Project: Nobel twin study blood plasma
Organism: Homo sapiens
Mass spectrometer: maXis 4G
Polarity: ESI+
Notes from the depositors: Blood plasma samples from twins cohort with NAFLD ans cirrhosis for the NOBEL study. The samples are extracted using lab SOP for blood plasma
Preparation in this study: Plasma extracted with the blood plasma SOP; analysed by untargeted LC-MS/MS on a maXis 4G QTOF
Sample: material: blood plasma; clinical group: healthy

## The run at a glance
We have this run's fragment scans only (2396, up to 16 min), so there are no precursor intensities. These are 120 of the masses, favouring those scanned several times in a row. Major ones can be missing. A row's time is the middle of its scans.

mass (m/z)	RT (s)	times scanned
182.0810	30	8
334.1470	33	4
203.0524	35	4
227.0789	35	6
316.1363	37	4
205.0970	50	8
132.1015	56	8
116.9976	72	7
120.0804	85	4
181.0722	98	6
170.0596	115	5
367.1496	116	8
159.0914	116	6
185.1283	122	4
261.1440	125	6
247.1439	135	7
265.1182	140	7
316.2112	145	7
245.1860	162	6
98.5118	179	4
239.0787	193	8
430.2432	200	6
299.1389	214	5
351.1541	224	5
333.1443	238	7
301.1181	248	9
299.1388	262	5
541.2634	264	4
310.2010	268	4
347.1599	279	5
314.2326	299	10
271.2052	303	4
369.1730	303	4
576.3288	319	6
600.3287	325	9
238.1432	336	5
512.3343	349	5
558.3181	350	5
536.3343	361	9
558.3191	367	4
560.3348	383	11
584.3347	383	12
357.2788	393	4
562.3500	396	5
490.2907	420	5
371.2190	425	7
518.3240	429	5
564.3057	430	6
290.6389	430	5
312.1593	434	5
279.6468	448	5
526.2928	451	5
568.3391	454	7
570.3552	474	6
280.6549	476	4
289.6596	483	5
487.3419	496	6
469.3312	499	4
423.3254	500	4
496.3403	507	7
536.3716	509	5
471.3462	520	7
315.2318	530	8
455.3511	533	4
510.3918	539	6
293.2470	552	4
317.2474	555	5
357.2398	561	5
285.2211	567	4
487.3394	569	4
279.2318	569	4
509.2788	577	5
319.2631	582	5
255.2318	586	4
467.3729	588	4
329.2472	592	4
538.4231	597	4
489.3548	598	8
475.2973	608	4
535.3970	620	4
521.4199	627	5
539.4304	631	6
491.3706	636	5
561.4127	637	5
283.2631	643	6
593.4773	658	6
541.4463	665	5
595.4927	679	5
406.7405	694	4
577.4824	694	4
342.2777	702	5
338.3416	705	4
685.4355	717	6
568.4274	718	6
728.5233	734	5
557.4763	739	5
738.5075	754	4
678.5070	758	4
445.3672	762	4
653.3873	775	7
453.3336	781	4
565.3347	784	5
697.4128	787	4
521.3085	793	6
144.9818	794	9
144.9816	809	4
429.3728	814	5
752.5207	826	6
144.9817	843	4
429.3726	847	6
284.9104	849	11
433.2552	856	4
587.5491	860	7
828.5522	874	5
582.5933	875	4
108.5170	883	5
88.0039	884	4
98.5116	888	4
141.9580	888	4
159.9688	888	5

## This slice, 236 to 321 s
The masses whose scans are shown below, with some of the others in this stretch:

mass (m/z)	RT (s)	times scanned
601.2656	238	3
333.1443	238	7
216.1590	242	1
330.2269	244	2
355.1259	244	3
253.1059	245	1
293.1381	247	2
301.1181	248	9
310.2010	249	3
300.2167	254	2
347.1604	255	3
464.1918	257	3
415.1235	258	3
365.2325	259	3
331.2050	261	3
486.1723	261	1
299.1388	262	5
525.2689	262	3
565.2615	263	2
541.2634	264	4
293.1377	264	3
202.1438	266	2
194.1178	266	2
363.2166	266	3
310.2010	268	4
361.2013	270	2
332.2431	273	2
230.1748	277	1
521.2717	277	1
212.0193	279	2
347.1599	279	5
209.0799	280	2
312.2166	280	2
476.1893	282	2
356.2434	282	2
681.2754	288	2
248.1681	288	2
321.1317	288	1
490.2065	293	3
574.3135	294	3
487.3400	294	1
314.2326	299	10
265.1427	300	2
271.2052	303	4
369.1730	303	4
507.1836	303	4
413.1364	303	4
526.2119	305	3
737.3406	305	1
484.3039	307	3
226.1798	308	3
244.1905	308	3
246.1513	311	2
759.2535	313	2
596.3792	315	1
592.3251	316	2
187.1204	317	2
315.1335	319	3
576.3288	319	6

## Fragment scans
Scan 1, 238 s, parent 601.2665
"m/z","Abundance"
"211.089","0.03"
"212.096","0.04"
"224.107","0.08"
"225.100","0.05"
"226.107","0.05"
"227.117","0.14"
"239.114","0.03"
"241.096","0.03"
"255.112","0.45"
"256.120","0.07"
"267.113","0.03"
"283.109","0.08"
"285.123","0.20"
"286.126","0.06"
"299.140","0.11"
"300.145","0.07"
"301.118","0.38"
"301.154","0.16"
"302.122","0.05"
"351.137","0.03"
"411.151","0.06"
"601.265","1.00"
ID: Ion C33H37N4O7+, likely [M+H]+ of C33H36N4O7; structure open.
Fragment ions:
  m/z 601.265 C33H37N4O7+ precursor
  m/z 351.137 C25H19O2+
  m/z 301.154 C17H21N2O3+
  m/z 301.118 C16H17N2O4+
  m/z 300.145 C17H20N2O3+•
  m/z 299.140 C20H17N3+•
  m/z 285.123 C16H17N2O3+
  m/z 283.109 C19H13N3+•
  m/z 267.113 C16H15N2O2+
  m/z 256.120 C15H16N2O2+•
  m/z 255.112 C15H15N2O2+
  m/z 241.096 C14H13N2O2+
  m/z 227.117 C14H15N2O+
  m/z 226.107 C11H16NO4+
  m/z 224.107 C15H14NO+

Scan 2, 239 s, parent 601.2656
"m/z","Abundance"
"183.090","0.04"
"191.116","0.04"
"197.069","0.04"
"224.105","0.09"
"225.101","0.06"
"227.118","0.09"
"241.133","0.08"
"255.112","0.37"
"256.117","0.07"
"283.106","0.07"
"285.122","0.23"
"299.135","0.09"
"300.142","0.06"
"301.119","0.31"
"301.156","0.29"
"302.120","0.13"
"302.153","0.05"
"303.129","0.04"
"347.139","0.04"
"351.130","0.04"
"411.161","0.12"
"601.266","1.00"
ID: Ion C33H37N4O7+, likely [M+H]+ of C33H36N4O7; structure open.
Fragment ions:
  m/z 601.266 C33H37N4O7+ precursor
  m/z 411.161 C30H21NO+•
  m/z 351.130 C17H21NO7+•
  m/z 347.139 C21H19N2O3+
  m/z 303.129 C11H19N4O6+
  m/z 302.153 C21H20NO+
  m/z 301.156 C20H19N3+•
  m/z 300.142 C12H20N4O5+•
  m/z 299.135 C12H19N4O5+
  m/z 285.122 C16H17N2O3+
  m/z 283.106 C16H15N2O3+
  m/z 255.112 C15H15N2O2+
  m/z 241.133 C15H17N2O+
  m/z 227.118 C14H15N2O+
  m/z 225.101 C14H13N2O+
  m/z 224.105 C13H12N4+•
  m/z 191.116 C11H15N2O+

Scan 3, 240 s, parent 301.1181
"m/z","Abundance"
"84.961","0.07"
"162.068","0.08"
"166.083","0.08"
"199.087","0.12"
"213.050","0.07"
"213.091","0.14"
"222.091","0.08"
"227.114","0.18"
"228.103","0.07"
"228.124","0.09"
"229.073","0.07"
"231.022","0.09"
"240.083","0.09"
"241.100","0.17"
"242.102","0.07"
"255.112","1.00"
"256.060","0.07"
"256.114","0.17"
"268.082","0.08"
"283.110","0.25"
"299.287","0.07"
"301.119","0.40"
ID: The ion is C16H17N2O4+.
Fragment ions:
  m/z 301.119 C16H17N2O4+ precursor
  m/z 256.060 C14H10NO4+
  m/z 255.112 C15H15N2O2+
  m/z 222.091 C15H12NO+
  m/z 213.091 C14H13O2+
  m/z 199.087 C12H11N2O+

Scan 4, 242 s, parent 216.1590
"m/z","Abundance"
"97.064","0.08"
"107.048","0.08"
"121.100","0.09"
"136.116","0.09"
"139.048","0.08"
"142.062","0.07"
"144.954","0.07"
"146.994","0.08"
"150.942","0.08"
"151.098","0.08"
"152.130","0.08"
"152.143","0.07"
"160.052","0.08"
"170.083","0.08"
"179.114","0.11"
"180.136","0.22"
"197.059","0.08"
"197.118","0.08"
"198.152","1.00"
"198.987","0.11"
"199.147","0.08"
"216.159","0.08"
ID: The ion is C11H22NO3+.

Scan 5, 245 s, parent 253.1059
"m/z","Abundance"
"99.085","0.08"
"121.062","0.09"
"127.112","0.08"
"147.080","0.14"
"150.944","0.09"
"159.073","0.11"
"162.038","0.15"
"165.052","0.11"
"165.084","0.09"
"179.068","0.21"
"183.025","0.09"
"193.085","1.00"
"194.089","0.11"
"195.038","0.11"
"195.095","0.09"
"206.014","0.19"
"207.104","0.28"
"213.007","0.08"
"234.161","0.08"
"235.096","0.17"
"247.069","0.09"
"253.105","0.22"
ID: The ion is C13H17O5+. This scan alone may not settle the call.
Fragment ions:
  m/z 253.105 C13H17O5+ precursor
  m/z 235.096 C13H15O4+
  m/z 193.085 C11H13O3+
  m/z 147.080 C10H11O+

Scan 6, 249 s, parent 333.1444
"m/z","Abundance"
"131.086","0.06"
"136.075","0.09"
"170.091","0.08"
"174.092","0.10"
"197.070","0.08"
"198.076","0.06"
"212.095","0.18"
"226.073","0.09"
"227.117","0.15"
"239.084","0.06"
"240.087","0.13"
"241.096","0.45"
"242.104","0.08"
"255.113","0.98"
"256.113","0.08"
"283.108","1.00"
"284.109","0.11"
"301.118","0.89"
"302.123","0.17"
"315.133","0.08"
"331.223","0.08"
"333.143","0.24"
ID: Ion C17H21N2O5+, likely [M+H]+ of C17H20N2O5; structure open.
Fragment ions:
  m/z 333.143 C17H21N2O5+ precursor
  m/z 315.133 C17H19N2O4+
  m/z 301.118 C16H17N2O4+
  m/z 283.108 C16H15N2O3+
  m/z 255.113 C15H15N2O2+
  m/z 241.096 C14H13N2O2+
  m/z 227.117 C14H15N2O+
  m/z 198.076 C9H12NO4+
  m/z 197.070 C12H9N2O+
  m/z 174.092 C11H12NO+
  m/z 136.075 C8H10NO+

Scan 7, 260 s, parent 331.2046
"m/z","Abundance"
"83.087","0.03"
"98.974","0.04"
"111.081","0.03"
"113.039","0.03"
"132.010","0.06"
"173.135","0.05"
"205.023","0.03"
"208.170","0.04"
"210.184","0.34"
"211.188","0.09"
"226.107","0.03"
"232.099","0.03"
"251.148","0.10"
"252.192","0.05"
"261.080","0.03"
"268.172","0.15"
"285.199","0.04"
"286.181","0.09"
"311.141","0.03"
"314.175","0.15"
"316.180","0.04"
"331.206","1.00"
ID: Neutral losses: CH2O2 to 285.199.

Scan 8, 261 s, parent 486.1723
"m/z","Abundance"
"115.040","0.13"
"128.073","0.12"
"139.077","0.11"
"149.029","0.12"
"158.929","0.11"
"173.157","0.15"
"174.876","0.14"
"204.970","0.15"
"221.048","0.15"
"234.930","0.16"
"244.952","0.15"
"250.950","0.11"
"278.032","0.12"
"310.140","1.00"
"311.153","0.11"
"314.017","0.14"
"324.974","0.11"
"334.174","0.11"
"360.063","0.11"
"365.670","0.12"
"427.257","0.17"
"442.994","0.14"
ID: Ion formula probably C23H29NNaO9+. This ion alone may not settle the call. Some main peaks are unassigned, so the spectrum may be mixed.

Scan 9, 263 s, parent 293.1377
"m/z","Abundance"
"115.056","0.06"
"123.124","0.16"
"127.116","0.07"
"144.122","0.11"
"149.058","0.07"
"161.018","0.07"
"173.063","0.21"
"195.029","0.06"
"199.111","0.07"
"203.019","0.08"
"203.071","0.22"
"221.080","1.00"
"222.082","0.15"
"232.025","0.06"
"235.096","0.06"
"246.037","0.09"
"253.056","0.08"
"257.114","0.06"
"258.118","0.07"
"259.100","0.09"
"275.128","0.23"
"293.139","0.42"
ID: The ion is C16H21O5+.
Fragment ions:
  m/z 293.139 C16H21O5+ precursor
  m/z 235.096 C13H15O4+
  m/z 221.080 C12H13O4+
  m/z 203.071 C12H11O3+
  m/z 199.111 C14H15O+
  m/z 195.029 C9H7O5+

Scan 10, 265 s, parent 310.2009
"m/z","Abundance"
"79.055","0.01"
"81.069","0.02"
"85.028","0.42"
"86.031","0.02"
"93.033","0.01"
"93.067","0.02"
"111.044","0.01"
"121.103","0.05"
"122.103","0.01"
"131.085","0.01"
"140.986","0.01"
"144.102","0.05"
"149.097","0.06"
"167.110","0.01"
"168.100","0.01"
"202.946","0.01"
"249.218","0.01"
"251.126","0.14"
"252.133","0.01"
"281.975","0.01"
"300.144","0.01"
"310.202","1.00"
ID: Fragments are those of a acylcarnitine. Mass fits CAR 10:3, C17H27NO4, as [M+H]+.
Fragment ions:
  m/z 310.202 C17H28NO4+ precursor
  m/z 251.126 C14H19O4+
  m/z 149.097 C10H13O+
  m/z 144.102 C7H14NO2+
  m/z 85.028 C4H5O2+

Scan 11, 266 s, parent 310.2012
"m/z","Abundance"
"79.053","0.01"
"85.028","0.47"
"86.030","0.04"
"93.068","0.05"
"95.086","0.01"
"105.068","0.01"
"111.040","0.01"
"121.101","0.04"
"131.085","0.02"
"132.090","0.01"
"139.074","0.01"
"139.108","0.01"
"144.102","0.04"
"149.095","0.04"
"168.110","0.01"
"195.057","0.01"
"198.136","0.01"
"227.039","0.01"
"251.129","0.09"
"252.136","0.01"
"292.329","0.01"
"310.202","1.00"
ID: Lipid: CAR 10:3 (C17H27NO4, [M+H]+). Double-bond position and branching are not determined.
Fragment ions:
  m/z 310.202 C17H28NO4+ precursor
  m/z 149.095 C10H13O+
  m/z 144.102 C7H14NO2+
  m/z 121.101 C9H13+
  m/z 85.028 C4H5O2+

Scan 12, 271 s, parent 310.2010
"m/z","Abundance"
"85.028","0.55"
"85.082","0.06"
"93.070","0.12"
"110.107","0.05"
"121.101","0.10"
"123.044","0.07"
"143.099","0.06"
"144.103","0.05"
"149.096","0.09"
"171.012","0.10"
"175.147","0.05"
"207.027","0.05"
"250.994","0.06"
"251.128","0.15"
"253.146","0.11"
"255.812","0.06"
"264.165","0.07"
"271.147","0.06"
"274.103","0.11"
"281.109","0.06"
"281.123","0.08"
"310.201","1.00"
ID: Level 3: CAR 10:3 | C17H27NO4 | [M+H]+. Double-bond position and branching are not determined.
Fragment ions:
  m/z 310.201 C17H28NO4+ precursor
  m/z 251.128 C14H19O4+
  m/z 175.147 C13H19+
  m/z 149.096 C10H13O+
  m/z 123.044 C7H7O2+
  m/z 121.101 C9H13+
  m/z 93.070 C7H9+
  m/z 85.028 C4H5O2+

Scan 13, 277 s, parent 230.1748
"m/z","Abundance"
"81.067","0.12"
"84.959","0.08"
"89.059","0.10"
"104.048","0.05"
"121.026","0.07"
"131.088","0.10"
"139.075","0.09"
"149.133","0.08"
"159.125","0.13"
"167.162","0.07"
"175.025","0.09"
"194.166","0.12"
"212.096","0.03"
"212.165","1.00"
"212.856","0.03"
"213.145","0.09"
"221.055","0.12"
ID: The ion is C12H24NO3+.

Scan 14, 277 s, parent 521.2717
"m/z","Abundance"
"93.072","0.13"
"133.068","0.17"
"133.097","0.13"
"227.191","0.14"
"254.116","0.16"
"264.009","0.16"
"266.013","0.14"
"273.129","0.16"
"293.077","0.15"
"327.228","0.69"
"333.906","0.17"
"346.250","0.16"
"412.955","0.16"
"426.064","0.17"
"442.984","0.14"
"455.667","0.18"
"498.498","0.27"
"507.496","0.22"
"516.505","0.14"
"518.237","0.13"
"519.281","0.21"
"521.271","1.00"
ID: Ion formula probably C26H42NaO9+. Some main peaks are unassigned, so the spectrum may be mixed.

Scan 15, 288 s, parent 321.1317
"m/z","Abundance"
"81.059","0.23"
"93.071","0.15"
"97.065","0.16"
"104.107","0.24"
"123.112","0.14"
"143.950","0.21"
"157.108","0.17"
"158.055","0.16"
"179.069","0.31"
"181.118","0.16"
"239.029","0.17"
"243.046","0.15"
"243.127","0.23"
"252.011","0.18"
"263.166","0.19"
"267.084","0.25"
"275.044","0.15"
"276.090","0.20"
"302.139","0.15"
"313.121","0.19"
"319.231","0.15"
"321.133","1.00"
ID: Low-mass fragments fit 157.108 C6H13N4O+, 104.107 C5H14NO+, 97.065 C6H9O+.

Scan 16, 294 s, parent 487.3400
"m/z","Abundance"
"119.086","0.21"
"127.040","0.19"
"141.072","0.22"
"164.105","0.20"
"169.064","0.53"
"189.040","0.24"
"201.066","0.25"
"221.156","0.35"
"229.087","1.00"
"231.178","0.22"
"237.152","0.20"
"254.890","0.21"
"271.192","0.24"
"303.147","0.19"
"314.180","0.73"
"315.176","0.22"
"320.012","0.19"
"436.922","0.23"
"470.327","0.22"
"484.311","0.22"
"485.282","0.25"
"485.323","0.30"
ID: Not annotated.

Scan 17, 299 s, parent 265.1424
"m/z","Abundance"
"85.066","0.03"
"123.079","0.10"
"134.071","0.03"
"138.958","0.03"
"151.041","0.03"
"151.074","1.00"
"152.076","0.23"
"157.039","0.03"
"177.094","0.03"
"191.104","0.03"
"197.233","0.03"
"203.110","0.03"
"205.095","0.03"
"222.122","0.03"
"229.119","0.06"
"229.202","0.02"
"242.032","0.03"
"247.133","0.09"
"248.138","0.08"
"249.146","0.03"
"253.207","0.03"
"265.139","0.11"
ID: Ion C15H21O4+, likely [M+H]+ of C15H20O4; structure open. This scan alone may not settle the call.
Structure candidates for C15H20O4 [M+H]+, most likely first:
  Gamma-CEHC, Cc1c(O)cc2c(c1C)OC(C)(CCC(=O)O)CC2 (0.40)
  Cc1cc(O)c(C)c2c1OC(C)(CCC(=O)O)CC2 (0.22)
  something else (0.38)
Fragment ions:
  m/z 151.074 C9H11O2+
  m/z 123.079 C8H11O+

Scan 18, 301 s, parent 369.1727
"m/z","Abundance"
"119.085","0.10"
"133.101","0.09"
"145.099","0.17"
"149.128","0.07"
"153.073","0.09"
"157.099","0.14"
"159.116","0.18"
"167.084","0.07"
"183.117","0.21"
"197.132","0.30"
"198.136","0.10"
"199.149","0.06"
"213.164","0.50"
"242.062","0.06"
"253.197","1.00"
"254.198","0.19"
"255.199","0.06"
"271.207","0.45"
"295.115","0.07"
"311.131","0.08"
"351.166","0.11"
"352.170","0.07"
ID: Likely dehydroepiandrosterone sulfate, CC12CCC3C(CC=C4CC(OS(=O)(=O)O)CCC43C)C1CCC2=O or a close isomer (C19H28O5S, [M+H]+).
Structure candidates for C19H28O5S [M+H]+, most likely first:
  dehydroepiandrosterone sulfate, CC12CCC3C(CC=C4CC(OS(=O)(=O)O)CCC43C)C1CCC2=O (0.40)
  CC1CC2C(CC=C3CC(OS(=O)(=O)O)CCC32C)C2CCC(=O)C12 (0.08)
  something else (0.52)
Fragment ions:
  m/z 311.131 C16H23O4S+
  m/z 253.197 C16H29S+
  m/z 197.132 C15H17+
  m/z 183.117 C14H15+
  m/z 167.084 C13H11+
  m/z 159.116 C12H15+
  m/z 153.073 C9H13S+
  m/z 133.101 C10H13+
  m/z 119.085 C9H11+

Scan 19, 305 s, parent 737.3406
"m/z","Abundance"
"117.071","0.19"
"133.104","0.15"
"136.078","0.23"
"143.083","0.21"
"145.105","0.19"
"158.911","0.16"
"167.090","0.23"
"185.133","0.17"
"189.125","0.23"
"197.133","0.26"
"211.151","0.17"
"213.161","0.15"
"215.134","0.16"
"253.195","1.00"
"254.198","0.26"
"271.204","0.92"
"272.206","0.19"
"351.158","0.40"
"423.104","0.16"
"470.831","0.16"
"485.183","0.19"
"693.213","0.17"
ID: Appears at about the same time as scan 18, and together they fit one molecule, C19H28O5S, as [M+H]+ there and [2M+H]+ here. From this scan alone: Not annotated.

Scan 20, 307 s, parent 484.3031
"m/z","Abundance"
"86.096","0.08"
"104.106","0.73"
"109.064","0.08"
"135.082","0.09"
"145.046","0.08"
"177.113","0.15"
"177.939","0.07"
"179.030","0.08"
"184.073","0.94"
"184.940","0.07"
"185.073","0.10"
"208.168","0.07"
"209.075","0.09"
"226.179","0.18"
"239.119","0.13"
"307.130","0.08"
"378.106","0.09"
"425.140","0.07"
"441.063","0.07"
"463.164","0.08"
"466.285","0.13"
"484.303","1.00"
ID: Ion formula probably C22H47NO8P+.
Fragment ions:
  m/z 484.303 C22H47NO8P+ precursor
  m/z 226.179 C13H24NO2+
  m/z 184.073 C5H15NO4P+
  m/z 177.113 C8H17O4+
  m/z 109.064 C7H9O+
  m/z 104.106 C5H14NO+
  m/z 86.096 C5H12N+

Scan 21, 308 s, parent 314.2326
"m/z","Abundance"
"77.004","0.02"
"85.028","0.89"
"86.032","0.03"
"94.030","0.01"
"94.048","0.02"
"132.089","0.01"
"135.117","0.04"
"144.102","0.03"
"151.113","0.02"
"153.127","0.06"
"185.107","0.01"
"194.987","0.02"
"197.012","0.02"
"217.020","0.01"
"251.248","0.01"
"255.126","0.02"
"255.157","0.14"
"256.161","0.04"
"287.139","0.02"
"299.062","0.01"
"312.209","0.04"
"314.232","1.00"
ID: CAR 10:1, C17H31NO4, [M+H]+; acylcarnitine by its class-specific fragments.
Fragment ions:
  m/z 314.232 C17H32NO4+ precursor
  m/z 255.157 C14H23O4+
  m/z 153.127 C10H17O+
  m/z 135.117 C10H15+
  m/z 85.028 C4H5O2+

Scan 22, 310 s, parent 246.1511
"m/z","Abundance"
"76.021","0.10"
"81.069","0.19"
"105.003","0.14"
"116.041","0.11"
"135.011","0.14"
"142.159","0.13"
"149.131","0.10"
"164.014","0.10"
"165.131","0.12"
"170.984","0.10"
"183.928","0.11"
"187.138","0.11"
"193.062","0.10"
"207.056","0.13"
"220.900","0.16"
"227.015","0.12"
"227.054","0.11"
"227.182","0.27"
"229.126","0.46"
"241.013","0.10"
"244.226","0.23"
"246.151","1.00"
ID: Ion formula probably C12H24NO2S+. This scan alone may not settle the call.

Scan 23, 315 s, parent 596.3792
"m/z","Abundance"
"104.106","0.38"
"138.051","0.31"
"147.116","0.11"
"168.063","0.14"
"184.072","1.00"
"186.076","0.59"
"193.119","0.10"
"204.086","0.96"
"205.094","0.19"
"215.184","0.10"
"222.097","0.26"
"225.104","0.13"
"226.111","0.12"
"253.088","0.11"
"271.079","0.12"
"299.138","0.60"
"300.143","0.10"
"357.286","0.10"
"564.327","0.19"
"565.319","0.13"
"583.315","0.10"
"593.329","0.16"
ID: Low-mass fragments fit 147.116 C11H15+, 104.106 C5H14NO+.

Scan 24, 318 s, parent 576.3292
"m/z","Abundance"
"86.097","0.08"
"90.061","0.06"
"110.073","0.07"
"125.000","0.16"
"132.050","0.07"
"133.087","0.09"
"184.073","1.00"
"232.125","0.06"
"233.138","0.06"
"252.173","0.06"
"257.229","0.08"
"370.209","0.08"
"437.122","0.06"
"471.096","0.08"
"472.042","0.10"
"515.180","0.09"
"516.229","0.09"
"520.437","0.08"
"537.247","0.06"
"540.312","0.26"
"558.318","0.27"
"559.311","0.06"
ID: The ion is C28H51NO9P+.
Fragment ions:
  m/z 558.318 C28H49NO8P+
  m/z 252.173 C11H27NO3P+
  m/z 233.138 C11H21O5+
  m/z 184.073 C5H15NO4P+
  m/z 133.087 C6H13O3+
  m/z 125.000 C2H6O4P+

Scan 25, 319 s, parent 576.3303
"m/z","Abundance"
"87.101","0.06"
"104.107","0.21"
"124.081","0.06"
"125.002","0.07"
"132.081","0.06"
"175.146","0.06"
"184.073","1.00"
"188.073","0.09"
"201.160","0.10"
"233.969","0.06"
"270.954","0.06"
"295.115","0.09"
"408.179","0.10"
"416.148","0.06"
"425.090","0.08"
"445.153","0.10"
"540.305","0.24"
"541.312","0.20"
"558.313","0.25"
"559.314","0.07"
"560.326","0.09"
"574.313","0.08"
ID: The ion is C28H51NO9P+.
Fragment ions:
  m/z 540.305 C28H47NO7P+
  m/z 184.073 C5H15NO4P+
  m/z 104.107 C5H14NO+

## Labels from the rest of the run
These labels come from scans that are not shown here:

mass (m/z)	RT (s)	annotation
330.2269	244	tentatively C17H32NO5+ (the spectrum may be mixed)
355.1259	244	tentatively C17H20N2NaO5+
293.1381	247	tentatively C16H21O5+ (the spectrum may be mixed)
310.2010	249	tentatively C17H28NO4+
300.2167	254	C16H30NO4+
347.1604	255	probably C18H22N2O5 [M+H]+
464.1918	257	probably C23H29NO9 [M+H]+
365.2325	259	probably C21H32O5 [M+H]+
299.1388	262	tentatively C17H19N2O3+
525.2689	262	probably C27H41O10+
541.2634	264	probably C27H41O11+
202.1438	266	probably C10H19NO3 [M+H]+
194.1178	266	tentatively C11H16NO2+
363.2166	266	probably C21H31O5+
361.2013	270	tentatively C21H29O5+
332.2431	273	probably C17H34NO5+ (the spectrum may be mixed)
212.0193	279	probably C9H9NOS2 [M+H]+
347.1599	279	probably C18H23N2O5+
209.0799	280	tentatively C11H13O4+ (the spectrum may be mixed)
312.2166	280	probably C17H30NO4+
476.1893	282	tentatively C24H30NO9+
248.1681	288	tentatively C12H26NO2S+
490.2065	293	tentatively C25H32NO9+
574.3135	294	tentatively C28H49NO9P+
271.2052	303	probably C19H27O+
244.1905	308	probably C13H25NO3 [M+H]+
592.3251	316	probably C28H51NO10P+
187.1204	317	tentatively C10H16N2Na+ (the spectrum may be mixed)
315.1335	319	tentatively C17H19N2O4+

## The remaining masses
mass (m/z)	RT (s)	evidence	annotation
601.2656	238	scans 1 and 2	probably C33H36N4O7 [M+H]+
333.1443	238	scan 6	probably C17H20N2O5 [M+H]+
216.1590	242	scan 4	probably C11H22NO3+
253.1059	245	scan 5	probably C13H17O5+
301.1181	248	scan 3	C16H17N2O4+
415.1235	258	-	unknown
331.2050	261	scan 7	unknown
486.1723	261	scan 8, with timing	probably [M+Na]+ of the molecule that gives 464.1918 (C23H29NO9)
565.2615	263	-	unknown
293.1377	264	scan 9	C16H21O5+
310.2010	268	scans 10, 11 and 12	CAR 10:3, C17H27NO4 [M+H]+
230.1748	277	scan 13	probably C12H24NO3+
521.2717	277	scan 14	tentatively C26H42NaO9+ (the spectrum may be mixed)
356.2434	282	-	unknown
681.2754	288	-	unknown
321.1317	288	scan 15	unknown
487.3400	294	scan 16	unknown
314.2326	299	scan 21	CAR 10:1, C17H31NO4 [M+H]+
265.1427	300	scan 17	probably C15H20O4 [M+H]+
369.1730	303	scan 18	likely dehydroepiandrosterone sulfate or an isomer, C19H28O5S [M+H]+
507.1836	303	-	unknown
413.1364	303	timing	probably [M+2Na-H]+ of the molecule that gives 369.1730 (likely dehydroepiandrosterone sulfate or an isomer)
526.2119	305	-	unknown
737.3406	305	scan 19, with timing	probably [2M+H]+ of the molecule that gives 369.1730 (likely dehydroepiandrosterone sulfate or an isomer)
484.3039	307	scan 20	tentatively C22H47NO8P+
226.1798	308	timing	probably [M+H-H2O]+ of the molecule that gives 244.1905 (C13H25NO3)
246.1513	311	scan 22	tentatively C12H24NO2S+
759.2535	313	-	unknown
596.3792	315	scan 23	unknown
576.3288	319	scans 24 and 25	C28H51NO9P+

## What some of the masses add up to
- At 257 s, 2 masses probably come from one molecule, C23H29NO9: 464.1918 [M+H]+ and 486.1723 [M+Na]+.
- At 303 s, 3 masses probably come from one molecule, likely dehydroepiandrosterone sulfate or an isomer (C19H28O5S): 369.1730 [M+H]+, 413.1364 [M+2Na-H]+ and 737.3406 [2M+H]+.
- At 308 s, 2 masses probably come from one molecule, C13H25NO3: 244.1905 [M+H]+ and 226.1798 [M+H-H2O]+.